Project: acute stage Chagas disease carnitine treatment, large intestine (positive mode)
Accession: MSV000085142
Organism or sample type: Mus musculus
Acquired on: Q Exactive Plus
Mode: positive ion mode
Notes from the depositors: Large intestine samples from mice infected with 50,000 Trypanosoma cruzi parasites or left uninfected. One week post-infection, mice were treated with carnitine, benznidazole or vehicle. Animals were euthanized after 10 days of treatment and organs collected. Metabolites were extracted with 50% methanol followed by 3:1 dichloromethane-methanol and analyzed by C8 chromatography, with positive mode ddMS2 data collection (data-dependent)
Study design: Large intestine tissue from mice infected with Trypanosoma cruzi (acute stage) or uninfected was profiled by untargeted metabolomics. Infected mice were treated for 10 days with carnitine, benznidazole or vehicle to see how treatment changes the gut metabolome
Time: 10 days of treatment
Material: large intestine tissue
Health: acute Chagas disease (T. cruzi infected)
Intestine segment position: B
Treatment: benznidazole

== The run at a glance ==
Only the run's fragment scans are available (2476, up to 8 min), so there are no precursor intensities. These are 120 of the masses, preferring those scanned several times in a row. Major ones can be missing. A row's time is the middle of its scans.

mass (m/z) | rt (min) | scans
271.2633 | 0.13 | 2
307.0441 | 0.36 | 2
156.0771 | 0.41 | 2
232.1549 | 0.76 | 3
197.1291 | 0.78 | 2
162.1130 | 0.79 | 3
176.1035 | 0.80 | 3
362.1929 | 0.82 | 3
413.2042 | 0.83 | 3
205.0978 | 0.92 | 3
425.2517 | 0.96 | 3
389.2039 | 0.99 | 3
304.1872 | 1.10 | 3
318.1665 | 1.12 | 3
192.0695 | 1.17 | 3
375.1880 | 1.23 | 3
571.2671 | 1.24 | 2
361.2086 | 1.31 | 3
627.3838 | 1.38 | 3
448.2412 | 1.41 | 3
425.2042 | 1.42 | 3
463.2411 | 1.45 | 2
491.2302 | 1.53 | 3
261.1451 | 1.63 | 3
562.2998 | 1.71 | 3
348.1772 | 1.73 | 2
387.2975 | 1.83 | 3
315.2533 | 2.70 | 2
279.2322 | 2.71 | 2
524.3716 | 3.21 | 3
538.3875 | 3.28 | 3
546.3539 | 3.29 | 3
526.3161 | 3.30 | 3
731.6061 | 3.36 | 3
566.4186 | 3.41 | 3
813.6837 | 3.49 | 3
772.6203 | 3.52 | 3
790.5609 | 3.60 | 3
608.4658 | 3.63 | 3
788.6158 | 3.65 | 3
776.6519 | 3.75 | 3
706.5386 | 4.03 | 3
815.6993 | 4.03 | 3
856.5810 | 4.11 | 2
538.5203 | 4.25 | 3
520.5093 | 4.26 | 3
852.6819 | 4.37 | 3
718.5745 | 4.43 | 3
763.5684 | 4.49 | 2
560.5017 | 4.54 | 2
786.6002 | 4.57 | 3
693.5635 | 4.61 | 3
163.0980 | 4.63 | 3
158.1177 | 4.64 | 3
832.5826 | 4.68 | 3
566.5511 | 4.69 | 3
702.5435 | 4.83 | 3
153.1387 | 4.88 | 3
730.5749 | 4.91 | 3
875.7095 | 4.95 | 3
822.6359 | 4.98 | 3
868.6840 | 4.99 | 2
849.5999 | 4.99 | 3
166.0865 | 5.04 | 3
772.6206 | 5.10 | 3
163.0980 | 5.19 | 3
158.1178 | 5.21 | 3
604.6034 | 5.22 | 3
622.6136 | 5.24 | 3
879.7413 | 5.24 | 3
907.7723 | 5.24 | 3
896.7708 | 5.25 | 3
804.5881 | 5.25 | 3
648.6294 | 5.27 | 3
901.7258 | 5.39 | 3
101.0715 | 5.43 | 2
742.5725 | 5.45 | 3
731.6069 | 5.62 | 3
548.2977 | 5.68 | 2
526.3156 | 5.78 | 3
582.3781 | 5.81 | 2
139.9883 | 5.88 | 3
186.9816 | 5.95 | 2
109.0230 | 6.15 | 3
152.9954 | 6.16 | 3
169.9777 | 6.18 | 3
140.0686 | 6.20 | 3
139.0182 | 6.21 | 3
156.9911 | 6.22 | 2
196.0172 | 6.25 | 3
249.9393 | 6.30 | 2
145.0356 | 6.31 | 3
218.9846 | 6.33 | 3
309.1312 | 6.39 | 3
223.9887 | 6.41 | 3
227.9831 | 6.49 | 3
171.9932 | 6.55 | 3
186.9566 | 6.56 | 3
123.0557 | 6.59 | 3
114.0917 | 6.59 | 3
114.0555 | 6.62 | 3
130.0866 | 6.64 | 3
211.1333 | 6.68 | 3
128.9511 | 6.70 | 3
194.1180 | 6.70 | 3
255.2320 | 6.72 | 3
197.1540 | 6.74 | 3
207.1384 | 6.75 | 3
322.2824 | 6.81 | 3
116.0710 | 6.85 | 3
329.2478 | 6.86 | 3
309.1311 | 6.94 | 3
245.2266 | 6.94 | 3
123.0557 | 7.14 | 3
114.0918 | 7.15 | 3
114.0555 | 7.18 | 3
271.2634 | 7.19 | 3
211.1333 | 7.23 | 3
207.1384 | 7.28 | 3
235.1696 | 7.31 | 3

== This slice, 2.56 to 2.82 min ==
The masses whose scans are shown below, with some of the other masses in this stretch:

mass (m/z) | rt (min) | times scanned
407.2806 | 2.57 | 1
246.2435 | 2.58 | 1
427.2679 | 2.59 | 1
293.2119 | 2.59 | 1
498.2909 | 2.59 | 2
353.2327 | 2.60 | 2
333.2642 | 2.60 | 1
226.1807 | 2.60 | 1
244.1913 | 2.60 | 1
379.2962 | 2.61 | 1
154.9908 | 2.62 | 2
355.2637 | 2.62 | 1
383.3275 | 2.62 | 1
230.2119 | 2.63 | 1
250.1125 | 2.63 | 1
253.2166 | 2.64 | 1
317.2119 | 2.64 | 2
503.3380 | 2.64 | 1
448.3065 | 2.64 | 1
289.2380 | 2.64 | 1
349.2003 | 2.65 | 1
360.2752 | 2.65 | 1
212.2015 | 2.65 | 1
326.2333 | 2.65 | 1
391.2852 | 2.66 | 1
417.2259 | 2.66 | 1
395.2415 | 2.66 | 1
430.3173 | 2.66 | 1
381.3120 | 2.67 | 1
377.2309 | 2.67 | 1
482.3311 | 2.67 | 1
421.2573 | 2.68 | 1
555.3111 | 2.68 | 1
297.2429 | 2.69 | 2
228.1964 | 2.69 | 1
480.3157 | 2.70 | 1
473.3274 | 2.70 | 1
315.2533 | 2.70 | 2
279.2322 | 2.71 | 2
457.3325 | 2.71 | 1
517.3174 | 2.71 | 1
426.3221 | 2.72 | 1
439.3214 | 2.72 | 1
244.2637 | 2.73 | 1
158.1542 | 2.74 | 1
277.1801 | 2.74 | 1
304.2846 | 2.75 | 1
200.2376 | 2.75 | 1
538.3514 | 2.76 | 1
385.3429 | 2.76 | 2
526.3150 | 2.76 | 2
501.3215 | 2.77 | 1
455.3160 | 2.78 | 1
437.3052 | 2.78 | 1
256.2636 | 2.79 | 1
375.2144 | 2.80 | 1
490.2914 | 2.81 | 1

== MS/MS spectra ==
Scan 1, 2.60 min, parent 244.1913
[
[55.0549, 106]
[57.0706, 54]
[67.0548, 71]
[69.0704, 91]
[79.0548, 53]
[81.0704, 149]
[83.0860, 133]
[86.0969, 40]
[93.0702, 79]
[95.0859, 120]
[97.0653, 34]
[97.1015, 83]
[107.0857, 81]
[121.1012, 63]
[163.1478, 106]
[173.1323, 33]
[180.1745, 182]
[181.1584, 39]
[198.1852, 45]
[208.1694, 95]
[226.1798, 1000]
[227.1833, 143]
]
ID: Likely formula C13H25NO3 ([M+H]+, ion C13H26NO3+).
Structure candidates for C13H25NO3 [M+H]+, most likely first:
13-amino-13-oxotridecanoic acid, NC(=O)CCCCCCCCCCCC(=O)O (in silico) (0.21)
none of these (0.79)
Peak assignments:
55.0549 C4H7+
57.0706 C4H9+
67.0548 C5H7+
69.0704 C5H9+
79.0548 C6H7+
81.0704 C6H9+
83.0860 C6H11+
93.0702 C7H9+
95.0859 C7H11+
97.1015 C7H13+
107.0857 C8H11+
121.1012 C9H13+
163.1478 C12H19+
180.1745 C12H22N+
198.1852 C12H24NO+
208.1694 C13H22NO+
226.1798 C13H24NO2+

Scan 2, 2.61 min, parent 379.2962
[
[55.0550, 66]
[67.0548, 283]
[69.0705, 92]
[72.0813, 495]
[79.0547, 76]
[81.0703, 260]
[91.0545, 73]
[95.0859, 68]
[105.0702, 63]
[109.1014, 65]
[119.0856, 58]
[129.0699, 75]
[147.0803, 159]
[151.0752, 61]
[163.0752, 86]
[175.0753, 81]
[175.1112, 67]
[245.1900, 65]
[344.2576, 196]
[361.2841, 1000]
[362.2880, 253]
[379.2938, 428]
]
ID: Likely formula C22H38N2O3 ([M+H]+, ion C22H39N2O3+).
Peak assignments:
55.0550 C4H7+
67.0548 C5H7+
69.0705 C5H9+
72.0813 C4H10N+
79.0547 C6H7+
81.0703 C6H9+
91.0545 C7H7+
95.0859 C7H11+
105.0702 C8H9+
109.1014 C8H13+
119.0856 C9H11+
129.0699 C10H9+
147.0803 C10H11O+
151.0752 C9H11O2+
163.0752 C10H11O2+
175.0753 C11H11O2+
175.1112 C12H15O+
245.1900 C17H25O+
344.2576 C22H34NO2+
361.2841 C22H37N2O2+
379.2938 C22H39N2O3+ precursor

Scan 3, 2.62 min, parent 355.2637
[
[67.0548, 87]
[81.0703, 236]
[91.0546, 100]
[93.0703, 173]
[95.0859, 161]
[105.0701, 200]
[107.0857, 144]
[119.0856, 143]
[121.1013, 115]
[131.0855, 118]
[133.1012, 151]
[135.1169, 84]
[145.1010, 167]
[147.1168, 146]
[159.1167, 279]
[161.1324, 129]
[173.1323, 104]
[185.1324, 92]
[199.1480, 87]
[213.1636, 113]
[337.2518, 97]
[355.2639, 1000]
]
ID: Composition C24H35O2+; not identified further. May be an in-source fragment.
Peak assignments:
67.0548 C5H7+
81.0703 C6H9+
91.0546 C7H7+
93.0703 C7H9+
95.0859 C7H11+
105.0701 C8H9+
107.0857 C8H11+
119.0856 C9H11+
121.1013 C9H13+
131.0855 C10H11+
133.1012 C10H13+
135.1169 C10H15+
145.1010 C11H13+
147.1168 C11H15+
159.1167 C12H15+
161.1324 C12H17+
173.1323 C13H17+
185.1324 C14H17+
199.1480 C15H19+
213.1636 C16H21+
337.2518 C24H33O+
355.2639 C24H35O2+ precursor

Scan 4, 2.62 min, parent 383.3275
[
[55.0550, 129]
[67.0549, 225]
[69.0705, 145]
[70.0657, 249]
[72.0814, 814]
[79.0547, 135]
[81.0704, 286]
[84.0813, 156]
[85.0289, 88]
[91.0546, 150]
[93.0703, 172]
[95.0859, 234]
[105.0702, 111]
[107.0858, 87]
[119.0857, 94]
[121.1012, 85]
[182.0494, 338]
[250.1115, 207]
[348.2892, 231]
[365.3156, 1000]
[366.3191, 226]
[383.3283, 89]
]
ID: Likely formula C22H42N2O3 ([M+H]+, ion C22H43N2O3+).
Peak assignments:
55.0550 C4H7+
67.0549 C5H7+
69.0705 C5H9+
70.0657 C4H8N+
72.0814 C4H10N+
79.0547 C6H7+
81.0704 C6H9+
84.0813 C5H10N+
85.0289 C4H5O2+
91.0546 C7H7+
93.0703 C7H9+
95.0859 C7H11+
105.0702 C8H9+
107.0858 C8H11+
119.0857 C9H11+
121.1012 C9H13+
348.2892 C22H38NO2+
365.3156 C22H41N2O2+
383.3283 C22H43N2O3+ precursor

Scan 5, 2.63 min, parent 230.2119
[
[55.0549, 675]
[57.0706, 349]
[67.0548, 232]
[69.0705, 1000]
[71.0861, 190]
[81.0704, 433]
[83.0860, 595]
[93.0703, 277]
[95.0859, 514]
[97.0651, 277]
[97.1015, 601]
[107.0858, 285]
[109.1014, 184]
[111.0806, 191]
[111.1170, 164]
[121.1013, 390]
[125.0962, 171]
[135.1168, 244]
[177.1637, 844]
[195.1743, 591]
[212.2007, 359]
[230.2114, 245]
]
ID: Likely formula C13H27NO2 ([M+H]+, ion C13H28NO2+).
Structure candidates for C13H27NO2 [M+H]+, most likely first:
NC(=O)CCCCCCCCCCCCO (in silico) (0.07)
13-amino-tridecanoic acid, NCCCCCCCCCCCCC(=O)O (0.05)
12-aminotridecanoic acid, CC(N)CCCCCCCCCCC(=O)O (0.05)
none of these (0.83)
Peak assignments:
55.0549 C4H7+
57.0706 C4H9+
67.0548 C5H7+
69.0705 C5H9+
71.0861 C5H11+
81.0704 C6H9+
83.0860 C6H11+
93.0703 C7H9+
95.0859 C7H11+
97.0651 C6H9O+
97.1015 C7H13+
107.0858 C8H11+
109.1014 C8H13+
111.0806 C7H11O+
111.1170 C8H15+
121.1013 C9H13+
125.0962 C8H13O+
135.1168 C10H15+
177.1637 C13H21+
195.1743 C13H23O+
212.2007 C13H26NO+
230.2114 C13H28NO2+ precursor

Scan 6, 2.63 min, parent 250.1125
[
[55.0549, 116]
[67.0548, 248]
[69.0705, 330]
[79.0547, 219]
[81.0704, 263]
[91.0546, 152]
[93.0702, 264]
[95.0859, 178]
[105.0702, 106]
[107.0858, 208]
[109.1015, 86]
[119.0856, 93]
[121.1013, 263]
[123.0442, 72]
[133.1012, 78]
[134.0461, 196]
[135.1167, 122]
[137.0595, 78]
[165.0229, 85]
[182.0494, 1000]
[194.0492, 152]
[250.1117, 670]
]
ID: Composition C11H16N5S+; not identified further.
Peak assignments:
55.0549 C4H7+
67.0548 C5H7+
69.0705 C5H9+
79.0547 C6H7+
81.0704 C6H9+
91.0546 C7H7+
93.0702 C7H9+
95.0859 C7H11+
105.0702 C8H9+
107.0858 C8H11+
109.1015 C8H13+
134.0461 C5H4N5+
165.0229 C6H5N4S+
182.0494 C6H8N5S+
194.0492 C7H8N5S+
250.1117 C11H16N5S+ precursor

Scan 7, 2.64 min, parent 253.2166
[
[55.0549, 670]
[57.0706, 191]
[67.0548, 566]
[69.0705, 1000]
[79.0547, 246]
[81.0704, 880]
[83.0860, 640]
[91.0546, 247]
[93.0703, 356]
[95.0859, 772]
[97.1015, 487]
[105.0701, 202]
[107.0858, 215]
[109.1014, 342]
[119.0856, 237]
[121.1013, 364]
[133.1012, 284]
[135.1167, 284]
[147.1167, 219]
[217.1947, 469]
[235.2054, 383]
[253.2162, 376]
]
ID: Composition C16H29O2+; not identified further. Likely class: Fatty Acyls.
Peak assignments:
55.0549 C4H7+
57.0706 C4H9+
67.0548 C5H7+
69.0705 C5H9+
79.0547 C6H7+
81.0704 C6H9+
83.0860 C6H11+
91.0546 C7H7+
93.0703 C7H9+
95.0859 C7H11+
97.1015 C7H13+
105.0701 C8H9+
107.0858 C8H11+
109.1014 C8H13+
119.0856 C9H11+
121.1013 C9H13+
133.1012 C10H13+
135.1167 C10H15+
217.1947 C16H25+
235.2054 C16H27O+
253.2162 C16H29O2+ precursor

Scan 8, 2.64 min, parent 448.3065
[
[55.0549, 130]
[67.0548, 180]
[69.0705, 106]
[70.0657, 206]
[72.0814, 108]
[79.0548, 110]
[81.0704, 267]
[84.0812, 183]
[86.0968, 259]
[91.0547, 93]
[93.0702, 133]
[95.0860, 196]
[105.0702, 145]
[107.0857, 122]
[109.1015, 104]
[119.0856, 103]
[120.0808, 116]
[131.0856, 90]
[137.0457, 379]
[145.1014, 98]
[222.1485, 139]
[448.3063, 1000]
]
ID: Composition C26H42NO5+; not identified further. This ion alone may not settle the call.
Peak assignments:
55.0549 C4H7+
67.0548 C5H7+
69.0705 C5H9+
70.0657 C4H8N+
72.0814 C4H10N+
79.0548 C6H7+
81.0704 C6H9+
84.0812 C5H10N+
86.0968 C5H12N+
91.0547 C7H7+
93.0702 C7H9+
95.0860 C7H11+
105.0702 C8H9+
107.0857 C8H11+
109.1015 C8H13+
119.0856 C9H11+
120.0808 C8H10N+
131.0856 C10H11+
137.0457 C4H9O5+
145.1014 C11H13+
222.1485 C13H20NO2+
448.3063 C26H42NO5+ precursor

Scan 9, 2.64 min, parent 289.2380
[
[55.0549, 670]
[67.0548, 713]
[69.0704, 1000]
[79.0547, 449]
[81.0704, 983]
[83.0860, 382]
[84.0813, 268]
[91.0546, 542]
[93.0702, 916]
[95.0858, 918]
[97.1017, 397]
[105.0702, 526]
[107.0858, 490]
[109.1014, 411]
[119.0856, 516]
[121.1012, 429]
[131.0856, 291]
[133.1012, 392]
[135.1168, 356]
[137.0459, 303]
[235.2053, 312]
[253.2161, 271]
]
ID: Mass differences fit 2 H2O to 253.2161. Low-mass fragments fit 97.1017 C7H13+, 84.0813 C5H10N+, 83.0860 C6H11+, 81.0704 C6H9+, 79.0547 C6H7+, 69.0704 C5H9+, 67.0548 C5H7+, 55.0549 C4H7+. Often a marker: 84.0813 (lysine or pipecolate immonium); isomers are possible.

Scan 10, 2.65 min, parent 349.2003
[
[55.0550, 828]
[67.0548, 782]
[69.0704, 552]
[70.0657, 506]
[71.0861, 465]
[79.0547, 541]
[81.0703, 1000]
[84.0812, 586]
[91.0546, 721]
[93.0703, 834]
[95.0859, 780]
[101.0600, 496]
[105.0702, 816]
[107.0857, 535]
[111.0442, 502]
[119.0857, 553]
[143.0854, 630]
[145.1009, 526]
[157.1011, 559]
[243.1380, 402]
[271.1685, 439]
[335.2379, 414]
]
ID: Low-mass fragments fit 157.1011 C12H13+, 145.1009 C11H13+, 143.0854 C11H11+, 119.0857 C9H11+, 107.0857 C8H11+, 105.0702 C8H9+, 101.0600 C5H9O2+, 95.0859 C7H11+, 93.0703 C7H9+, 91.0546 C7H7+, 84.0812 C5H10N+, 81.0703 C6H9+, 79.0547 C6H7+, 71.0861 C5H11+, 70.0657 C4H8N+, 69.0704 C5H9+, 67.0548 C5H7+, 55.0550 C4H7+. Often a marker: 91.0546 (benzyl or tropylium), 84.0812 (lysine or pipecolate immonium), 70.0657 (proline immonium); isomers are possible.

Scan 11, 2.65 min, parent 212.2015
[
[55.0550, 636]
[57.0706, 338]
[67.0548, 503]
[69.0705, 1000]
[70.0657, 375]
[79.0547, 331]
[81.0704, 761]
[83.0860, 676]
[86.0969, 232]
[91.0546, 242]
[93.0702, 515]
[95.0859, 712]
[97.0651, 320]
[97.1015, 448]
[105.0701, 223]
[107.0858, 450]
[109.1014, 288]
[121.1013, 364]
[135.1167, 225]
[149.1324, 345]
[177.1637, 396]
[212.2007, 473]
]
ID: Elutes with scan 5, and the two masses fit one molecule, C13H27NO2, as [M+H]+ there and [M+H-H2O]+ here. That would make the ion C13H26NO+.
Peak assignments:
55.0550 C4H7+
57.0706 C4H9+
67.0548 C5H7+
69.0705 C5H9+
70.0657 C4H8N+
79.0547 C6H7+
81.0704 C6H9+
83.0860 C6H11+
86.0969 C5H12N+
91.0546 C7H7+
93.0702 C7H9+
95.0859 C7H11+
97.0651 C6H9O+
97.1015 C7H13+
105.0701 C8H9+
107.0858 C8H11+
109.1014 C8H13+
135.1167 C10H15+
149.1324 C11H17+
177.1637 C13H21+
212.2007 C13H26NO+ precursor

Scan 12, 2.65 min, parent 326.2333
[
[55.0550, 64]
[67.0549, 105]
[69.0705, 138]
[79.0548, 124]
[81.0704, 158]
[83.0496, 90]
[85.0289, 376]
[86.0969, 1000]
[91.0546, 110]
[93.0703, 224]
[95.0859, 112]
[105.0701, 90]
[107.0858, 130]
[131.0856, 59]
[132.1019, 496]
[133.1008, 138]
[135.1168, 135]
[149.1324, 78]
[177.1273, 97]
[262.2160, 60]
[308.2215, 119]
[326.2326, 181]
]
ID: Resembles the [M+H]+ spectrum of JA-L-Ile (CCC=CCC1C(=O)CCC1CC(=O)NC(C(=O)O)C(C)CC, m/z 324.2169); the precursor differs by +H2. Likely C18H31NO4, observed as [M+H]+. The formula is firmer than the structure.
Peak assignments:
55.0550 C4H7+
67.0549 C5H7+
69.0705 C5H9+
79.0548 C6H7+
81.0704 C6H9+
83.0496 C5H7O+
86.0969 C5H12N+
91.0546 C7H7+
93.0703 C7H9+
95.0859 C7H11+
105.0701 C8H9+
107.0858 C8H11+
131.0856 C10H11+
132.1019 C6H14NO2+
133.1008 C10H13+
135.1168 C10H15+
149.1324 C11H17+
177.1273 C12H17O+
262.2160 C17H28NO+
308.2215 C18H30NO3+
326.2326 C18H32NO4+ precursor

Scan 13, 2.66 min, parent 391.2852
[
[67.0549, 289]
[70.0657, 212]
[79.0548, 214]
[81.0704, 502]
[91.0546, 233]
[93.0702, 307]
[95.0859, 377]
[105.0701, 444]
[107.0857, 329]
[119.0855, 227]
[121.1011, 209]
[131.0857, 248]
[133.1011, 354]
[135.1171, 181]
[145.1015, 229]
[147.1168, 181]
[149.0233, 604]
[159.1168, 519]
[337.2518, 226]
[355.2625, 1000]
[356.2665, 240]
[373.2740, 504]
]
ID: Precursor ion composition C24H39O4+; no structure assigned.
Peak assignments:
67.0549 C5H7+
79.0548 C6H7+
81.0704 C6H9+
91.0546 C7H7+
93.0702 C7H9+
95.0859 C7H11+
105.0701 C8H9+
107.0857 C8H11+
119.0855 C9H11+
121.1011 C9H13+
131.0857 C10H11+
133.1011 C10H13+
135.1171 C10H15+
145.1015 C11H13+
147.1168 C11H15+
149.0233 C8H5O3+
159.1168 C12H15+
337.2518 C24H33O+
355.2625 C24H35O2+
373.2740 C24H37O3+

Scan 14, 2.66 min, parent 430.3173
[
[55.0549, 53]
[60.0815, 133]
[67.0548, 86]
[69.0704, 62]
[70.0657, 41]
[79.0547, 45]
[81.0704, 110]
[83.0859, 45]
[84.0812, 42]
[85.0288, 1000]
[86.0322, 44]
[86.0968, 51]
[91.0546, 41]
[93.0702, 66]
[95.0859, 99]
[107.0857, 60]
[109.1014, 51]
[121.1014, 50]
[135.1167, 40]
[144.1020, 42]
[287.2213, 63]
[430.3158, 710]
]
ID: [M+H]+ of CAR 16:1;O2, C23H43NO6 (rule-based lipid annotation).
Peak assignments:
55.0549 C4H7+
60.0815 C3H10N+
67.0548 C5H7+
69.0704 C5H9+
70.0657 C4H8N+
79.0547 C6H7+
81.0704 C6H9+
83.0859 C6H11+
84.0812 C5H10N+
85.0288 C4H5O2+
86.0968 C5H12N+
91.0546 C7H7+
93.0702 C7H9+
95.0859 C7H11+
107.0857 C8H11+
109.1014 C8H13+
121.1014 C9H13+
135.1167 C10H15+
144.1020 C7H14NO2+
287.2213 C16H31O4+
430.3158 C23H44NO6+ precursor

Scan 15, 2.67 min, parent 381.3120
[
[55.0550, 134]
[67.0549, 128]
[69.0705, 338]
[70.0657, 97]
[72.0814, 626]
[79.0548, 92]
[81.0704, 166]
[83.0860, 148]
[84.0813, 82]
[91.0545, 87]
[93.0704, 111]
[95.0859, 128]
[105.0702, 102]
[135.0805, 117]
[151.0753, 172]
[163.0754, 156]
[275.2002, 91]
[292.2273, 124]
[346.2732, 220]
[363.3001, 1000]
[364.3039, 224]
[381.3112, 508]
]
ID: Tentative composition C22H41N2O3+.
Peak assignments:
55.0550 C4H7+
67.0549 C5H7+
69.0705 C5H9+
70.0657 C4H8N+
72.0814 C4H10N+
79.0548 C6H7+
81.0704 C6H9+
83.0860 C6H11+
84.0813 C5H10N+
91.0545 C7H7+
93.0704 C7H9+
95.0859 C7H11+
105.0702 C8H9+
135.0805 C9H11O+
151.0753 C9H11O2+
163.0754 C10H11O2+
292.2273 C18H30NO2+
363.3001 C22H39N2O2+
381.3112 C22H41N2O3+ precursor

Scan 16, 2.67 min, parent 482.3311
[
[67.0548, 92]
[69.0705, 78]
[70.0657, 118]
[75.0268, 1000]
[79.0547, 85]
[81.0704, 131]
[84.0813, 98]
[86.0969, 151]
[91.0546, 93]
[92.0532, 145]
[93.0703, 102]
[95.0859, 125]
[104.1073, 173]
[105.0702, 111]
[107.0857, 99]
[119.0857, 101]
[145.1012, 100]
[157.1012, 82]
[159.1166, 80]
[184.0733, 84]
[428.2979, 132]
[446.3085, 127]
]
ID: Likely formula C27H47NO4S ([M+H]+, ion C27H48NO4S+).
Structure candidates for C27H47NO4S [M+H]+, most likely first:
CSCCNC(=O)CCC(C)C1CCC2C3C(O)C(O)C4CC(O)CCC4(C)C3CCC12C (0.52)
CSCCNC(=O)CCC(C)C1CCC2C3C(O)CC4CC(O)CCC4(C)C3CC(O)C12C (0.14)
none of these (0.34)
Peak assignments:
67.0548 C5H7+
69.0705 C5H9+
70.0657 C4H8N+
75.0268 C3H7S+
79.0547 C6H7+
81.0704 C6H9+
84.0813 C5H10N+
86.0969 C5H12N+
91.0546 C7H7+
92.0532 C3H10NS+
93.0703 C7H9+
95.0859 C7H11+
104.1073 C5H14NO+
105.0702 C8H9+
107.0857 C8H11+
119.0857 C9H11+
145.1012 C11H13+
157.1012 C12H13+
159.1166 C12H15+
428.2979 C27H42NOS+
446.3085 C27H44NO2S+

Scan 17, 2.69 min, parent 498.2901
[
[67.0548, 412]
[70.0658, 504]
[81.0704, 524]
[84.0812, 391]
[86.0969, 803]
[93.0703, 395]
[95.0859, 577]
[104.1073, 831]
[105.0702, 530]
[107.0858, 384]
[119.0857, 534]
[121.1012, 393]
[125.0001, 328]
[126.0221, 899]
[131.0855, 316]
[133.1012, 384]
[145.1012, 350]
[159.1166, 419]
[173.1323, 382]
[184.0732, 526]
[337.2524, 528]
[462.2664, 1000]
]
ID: Formula only (level 4): C26H43NO6S, [M+H]+.
Peak assignments:
67.0548 C5H7+
70.0658 C4H8N+
81.0704 C6H9+
84.0812 C5H10N+
86.0969 C5H12N+
93.0703 C7H9+
95.0859 C7H11+
104.1073 C5H14NO+
105.0702 C8H9+
107.0858 C8H11+
119.0857 C9H11+
121.1012 C9H13+
126.0221 C2H8NO3S+
131.0855 C10H11+
133.1012 C10H13+
145.1012 C11H13+
159.1166 C12H15+
173.1323 C13H17+
337.2524 C24H33O+
462.2664 C26H40NO4S+

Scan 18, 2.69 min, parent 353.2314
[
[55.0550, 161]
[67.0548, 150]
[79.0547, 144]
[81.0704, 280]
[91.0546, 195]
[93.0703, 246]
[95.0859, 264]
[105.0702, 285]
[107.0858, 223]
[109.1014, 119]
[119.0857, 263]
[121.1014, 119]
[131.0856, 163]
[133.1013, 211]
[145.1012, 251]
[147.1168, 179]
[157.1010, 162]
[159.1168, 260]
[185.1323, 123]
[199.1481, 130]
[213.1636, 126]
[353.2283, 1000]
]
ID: Low-mass fragments fit 159.1168 C12H15+, 157.1010 C12H13+, 147.1168 C11H15+, 145.1012 C11H13+, 133.1013 C10H13+, 131.0856 C10H11+, 121.1014 C9H13+, 119.0857 C9H11+, 109.1014 C8H13+, 107.0858 C8H11+, 105.0702 C8H9+, 95.0859 C7H11+, 93.0703 C7H9+, 91.0546 C7H7+, 81.0704 C6H9+, 79.0547 C6H7+, 67.0548 C5H7+, 55.0550 C4H7+. Often a marker: 91.0546 (benzyl or tropylium); isomers are possible.

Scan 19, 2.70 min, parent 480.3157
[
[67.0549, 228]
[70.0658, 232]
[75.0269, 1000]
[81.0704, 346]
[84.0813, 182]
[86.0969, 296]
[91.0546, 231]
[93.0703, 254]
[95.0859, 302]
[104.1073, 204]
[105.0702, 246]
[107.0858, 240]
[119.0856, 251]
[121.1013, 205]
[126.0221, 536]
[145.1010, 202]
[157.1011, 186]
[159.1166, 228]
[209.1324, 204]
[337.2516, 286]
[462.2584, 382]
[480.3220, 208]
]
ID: Likely formula C27H45NO4S ([M+H]+, ion C27H46NO4S+). This scan alone may not settle the call.
Structure candidates for C27H45NO4S [M+H]+, most likely first:
CSCCNC(=O)CCC(C)C1CCC2C3C(O)CC4CC(O)CCC4(C)C3CC(=O)C12C (in silico) (0.18)
none of these (0.82)
Peak assignments:
67.0549 C5H7+
70.0658 C4H8N+
75.0269 C3H7S+
81.0704 C6H9+
84.0813 C5H10N+
86.0969 C5H12N+
91.0546 C7H7+
93.0703 C7H9+
95.0859 C7H11+
104.1073 C5H14NO+
105.0702 C8H9+
107.0858 C8H11+
119.0856 C9H11+
121.1013 C9H13+
126.0221 C2H8NO3S+
145.1010 C11H13+
157.1011 C12H13+
159.1166 C12H15+
209.1324 C16H17+

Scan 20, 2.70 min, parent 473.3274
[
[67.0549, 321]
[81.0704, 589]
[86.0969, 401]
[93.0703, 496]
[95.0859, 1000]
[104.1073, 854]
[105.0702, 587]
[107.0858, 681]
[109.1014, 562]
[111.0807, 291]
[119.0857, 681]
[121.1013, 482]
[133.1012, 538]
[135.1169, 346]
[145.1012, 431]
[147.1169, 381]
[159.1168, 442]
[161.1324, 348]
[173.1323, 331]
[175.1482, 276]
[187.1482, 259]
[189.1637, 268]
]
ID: Formula candidates: C30H41N4O+, score 0.14. Low-mass fragments fit 173.1323 C13H17+, 161.1324 C12H17+, 159.1168 C12H15+, 147.1169 C11H15+, 145.1012 C11H13+, 135.1169 C10H15+, 133.1012 C10H13+, 121.1013 C9H13+, 119.0857 C9H11+, 111.0807 C7H11O+, 109.1014 C8H13+, 107.0858 C8H11+, 105.0702 C8H9+, 104.1073 C5H14NO+, 95.0859 C7H11+, 93.0703 C7H9+, 86.0969 C5H12N+, 81.0704 C6H9+, 67.0549 C5H7+. Often a marker: 104.1073 (choline); isomers are possible.

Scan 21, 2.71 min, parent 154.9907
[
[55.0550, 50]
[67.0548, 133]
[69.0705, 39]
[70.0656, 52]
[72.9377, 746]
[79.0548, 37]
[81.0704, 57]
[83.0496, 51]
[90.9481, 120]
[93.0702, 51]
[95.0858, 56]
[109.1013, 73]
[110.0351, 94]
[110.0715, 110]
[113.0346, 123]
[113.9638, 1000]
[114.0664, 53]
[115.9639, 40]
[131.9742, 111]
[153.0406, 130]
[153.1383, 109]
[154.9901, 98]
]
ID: Probably not a sample metabolite as such: iron adduct ion, FeC4H7N2O+.

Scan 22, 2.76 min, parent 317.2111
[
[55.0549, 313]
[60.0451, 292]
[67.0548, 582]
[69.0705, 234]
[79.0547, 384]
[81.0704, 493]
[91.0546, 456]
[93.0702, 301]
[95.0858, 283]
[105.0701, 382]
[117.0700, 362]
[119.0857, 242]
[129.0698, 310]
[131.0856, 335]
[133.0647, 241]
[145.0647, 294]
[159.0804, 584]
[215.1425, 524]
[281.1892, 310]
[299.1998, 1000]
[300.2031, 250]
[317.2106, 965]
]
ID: Composition C20H29O3+; not identified further.
Peak assignments:
55.0549 C4H7+
67.0548 C5H7+
69.0705 C5H9+
79.0547 C6H7+
81.0704 C6H9+
91.0546 C7H7+
93.0702 C7H9+
95.0858 C7H11+
105.0701 C8H9+
117.0700 C9H9+
119.0857 C9H11+
129.0698 C10H9+
131.0856 C10H11+
133.0647 C9H9O+
145.0647 C10H9O+
159.0804 C11H11O+
317.2106 C20H29O3+ precursor

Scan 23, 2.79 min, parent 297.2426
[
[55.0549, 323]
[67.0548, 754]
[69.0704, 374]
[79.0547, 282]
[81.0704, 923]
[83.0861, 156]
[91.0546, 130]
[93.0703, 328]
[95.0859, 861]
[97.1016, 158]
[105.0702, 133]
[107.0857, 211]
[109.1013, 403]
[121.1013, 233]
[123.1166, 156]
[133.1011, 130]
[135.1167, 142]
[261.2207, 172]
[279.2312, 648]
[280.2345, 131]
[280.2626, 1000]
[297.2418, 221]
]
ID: Composition C18H33O3+; not identified further.
Peak assignments:
55.0549 C4H7+
67.0548 C5H7+
69.0704 C5H9+
79.0547 C6H7+
81.0704 C6H9+
83.0861 C6H11+
91.0546 C7H7+
93.0703 C7H9+
95.0859 C7H11+
97.1016 C7H13+
105.0702 C8H9+
107.0857 C8H11+
109.1013 C8H13+
121.1013 C9H13+
123.1166 C9H15+
133.1011 C10H13+
135.1167 C10H15+
261.2207 C18H29O+
279.2312 C18H31O2+
297.2418 C18H33O3+ precursor

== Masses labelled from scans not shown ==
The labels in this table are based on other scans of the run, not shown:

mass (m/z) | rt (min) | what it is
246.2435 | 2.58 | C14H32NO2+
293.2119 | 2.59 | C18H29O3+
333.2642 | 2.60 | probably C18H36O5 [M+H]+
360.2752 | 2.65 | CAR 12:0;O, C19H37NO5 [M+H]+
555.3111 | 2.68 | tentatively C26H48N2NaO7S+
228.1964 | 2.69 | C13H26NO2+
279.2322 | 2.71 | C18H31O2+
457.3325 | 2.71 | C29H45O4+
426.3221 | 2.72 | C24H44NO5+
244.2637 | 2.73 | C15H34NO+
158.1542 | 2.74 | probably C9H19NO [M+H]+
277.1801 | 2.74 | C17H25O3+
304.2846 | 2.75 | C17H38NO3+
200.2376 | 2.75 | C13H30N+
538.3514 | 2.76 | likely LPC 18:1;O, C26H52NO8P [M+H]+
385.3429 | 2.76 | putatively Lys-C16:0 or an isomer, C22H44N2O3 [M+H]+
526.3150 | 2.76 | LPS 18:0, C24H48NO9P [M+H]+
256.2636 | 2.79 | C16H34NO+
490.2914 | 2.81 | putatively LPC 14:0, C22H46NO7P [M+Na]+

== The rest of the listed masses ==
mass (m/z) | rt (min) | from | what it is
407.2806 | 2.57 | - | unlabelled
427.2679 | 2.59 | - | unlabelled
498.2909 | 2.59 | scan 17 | probably C26H43NO6S [M+H]+
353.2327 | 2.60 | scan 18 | unlabelled
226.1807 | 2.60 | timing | probably [M+H-H2O]+ of the molecule that gives 244.1913 (C13H25NO3)
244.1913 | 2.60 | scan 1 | probably C13H25NO3 [M+H]+
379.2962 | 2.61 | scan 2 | probably C22H38N2O3 [M+H]+
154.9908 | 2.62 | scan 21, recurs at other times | probably an iron adduct ion (perhaps background, or a peak's tail)
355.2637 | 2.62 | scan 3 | C24H35O2+
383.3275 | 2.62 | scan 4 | probably C22H42N2O3 [M+H]+
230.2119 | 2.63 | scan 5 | probably C13H27NO2 [M+H]+
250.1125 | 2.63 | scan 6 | C11H16N5S+
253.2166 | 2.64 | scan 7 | C16H29O2+
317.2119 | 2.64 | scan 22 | C20H29O3+
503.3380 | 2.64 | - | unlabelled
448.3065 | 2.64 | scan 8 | probably C26H42NO5+
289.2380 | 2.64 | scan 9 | unlabelled
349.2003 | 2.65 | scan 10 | unlabelled
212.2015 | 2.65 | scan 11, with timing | probably [M+H-H2O]+ of the molecule that gives 230.2119 (C13H27NO2)
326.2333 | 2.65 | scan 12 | probably C18H31NO4 [M+H]+
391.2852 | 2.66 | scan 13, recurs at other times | C24H39O4+ (perhaps background, or a peak's tail)
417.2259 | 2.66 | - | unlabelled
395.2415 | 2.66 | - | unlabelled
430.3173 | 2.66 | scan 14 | CAR 16:1;O2, C23H43NO6 [M+H]+
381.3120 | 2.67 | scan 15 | tentatively C22H41N2O3+
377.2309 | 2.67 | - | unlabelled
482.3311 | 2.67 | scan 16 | probably C27H47NO4S [M+H]+
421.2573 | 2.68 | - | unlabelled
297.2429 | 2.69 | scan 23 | C18H33O3+
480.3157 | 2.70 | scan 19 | probably C27H45NO4S [M+H]+
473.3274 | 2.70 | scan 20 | unlabelled
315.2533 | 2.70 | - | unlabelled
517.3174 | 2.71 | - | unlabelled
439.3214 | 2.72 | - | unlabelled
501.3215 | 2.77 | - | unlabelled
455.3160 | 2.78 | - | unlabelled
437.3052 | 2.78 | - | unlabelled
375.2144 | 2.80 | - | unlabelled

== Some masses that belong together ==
- At 2.60 min, 2 masses probably come from one molecule, C13H25NO3: 244.1913 [M+H]+ and 226.1807 [M+H-H2O]+.
- At 2.63 min, 2 masses probably come from one molecule, C13H27NO2: 230.2119 [M+H]+ and 212.2015 [M+H-H2O]+.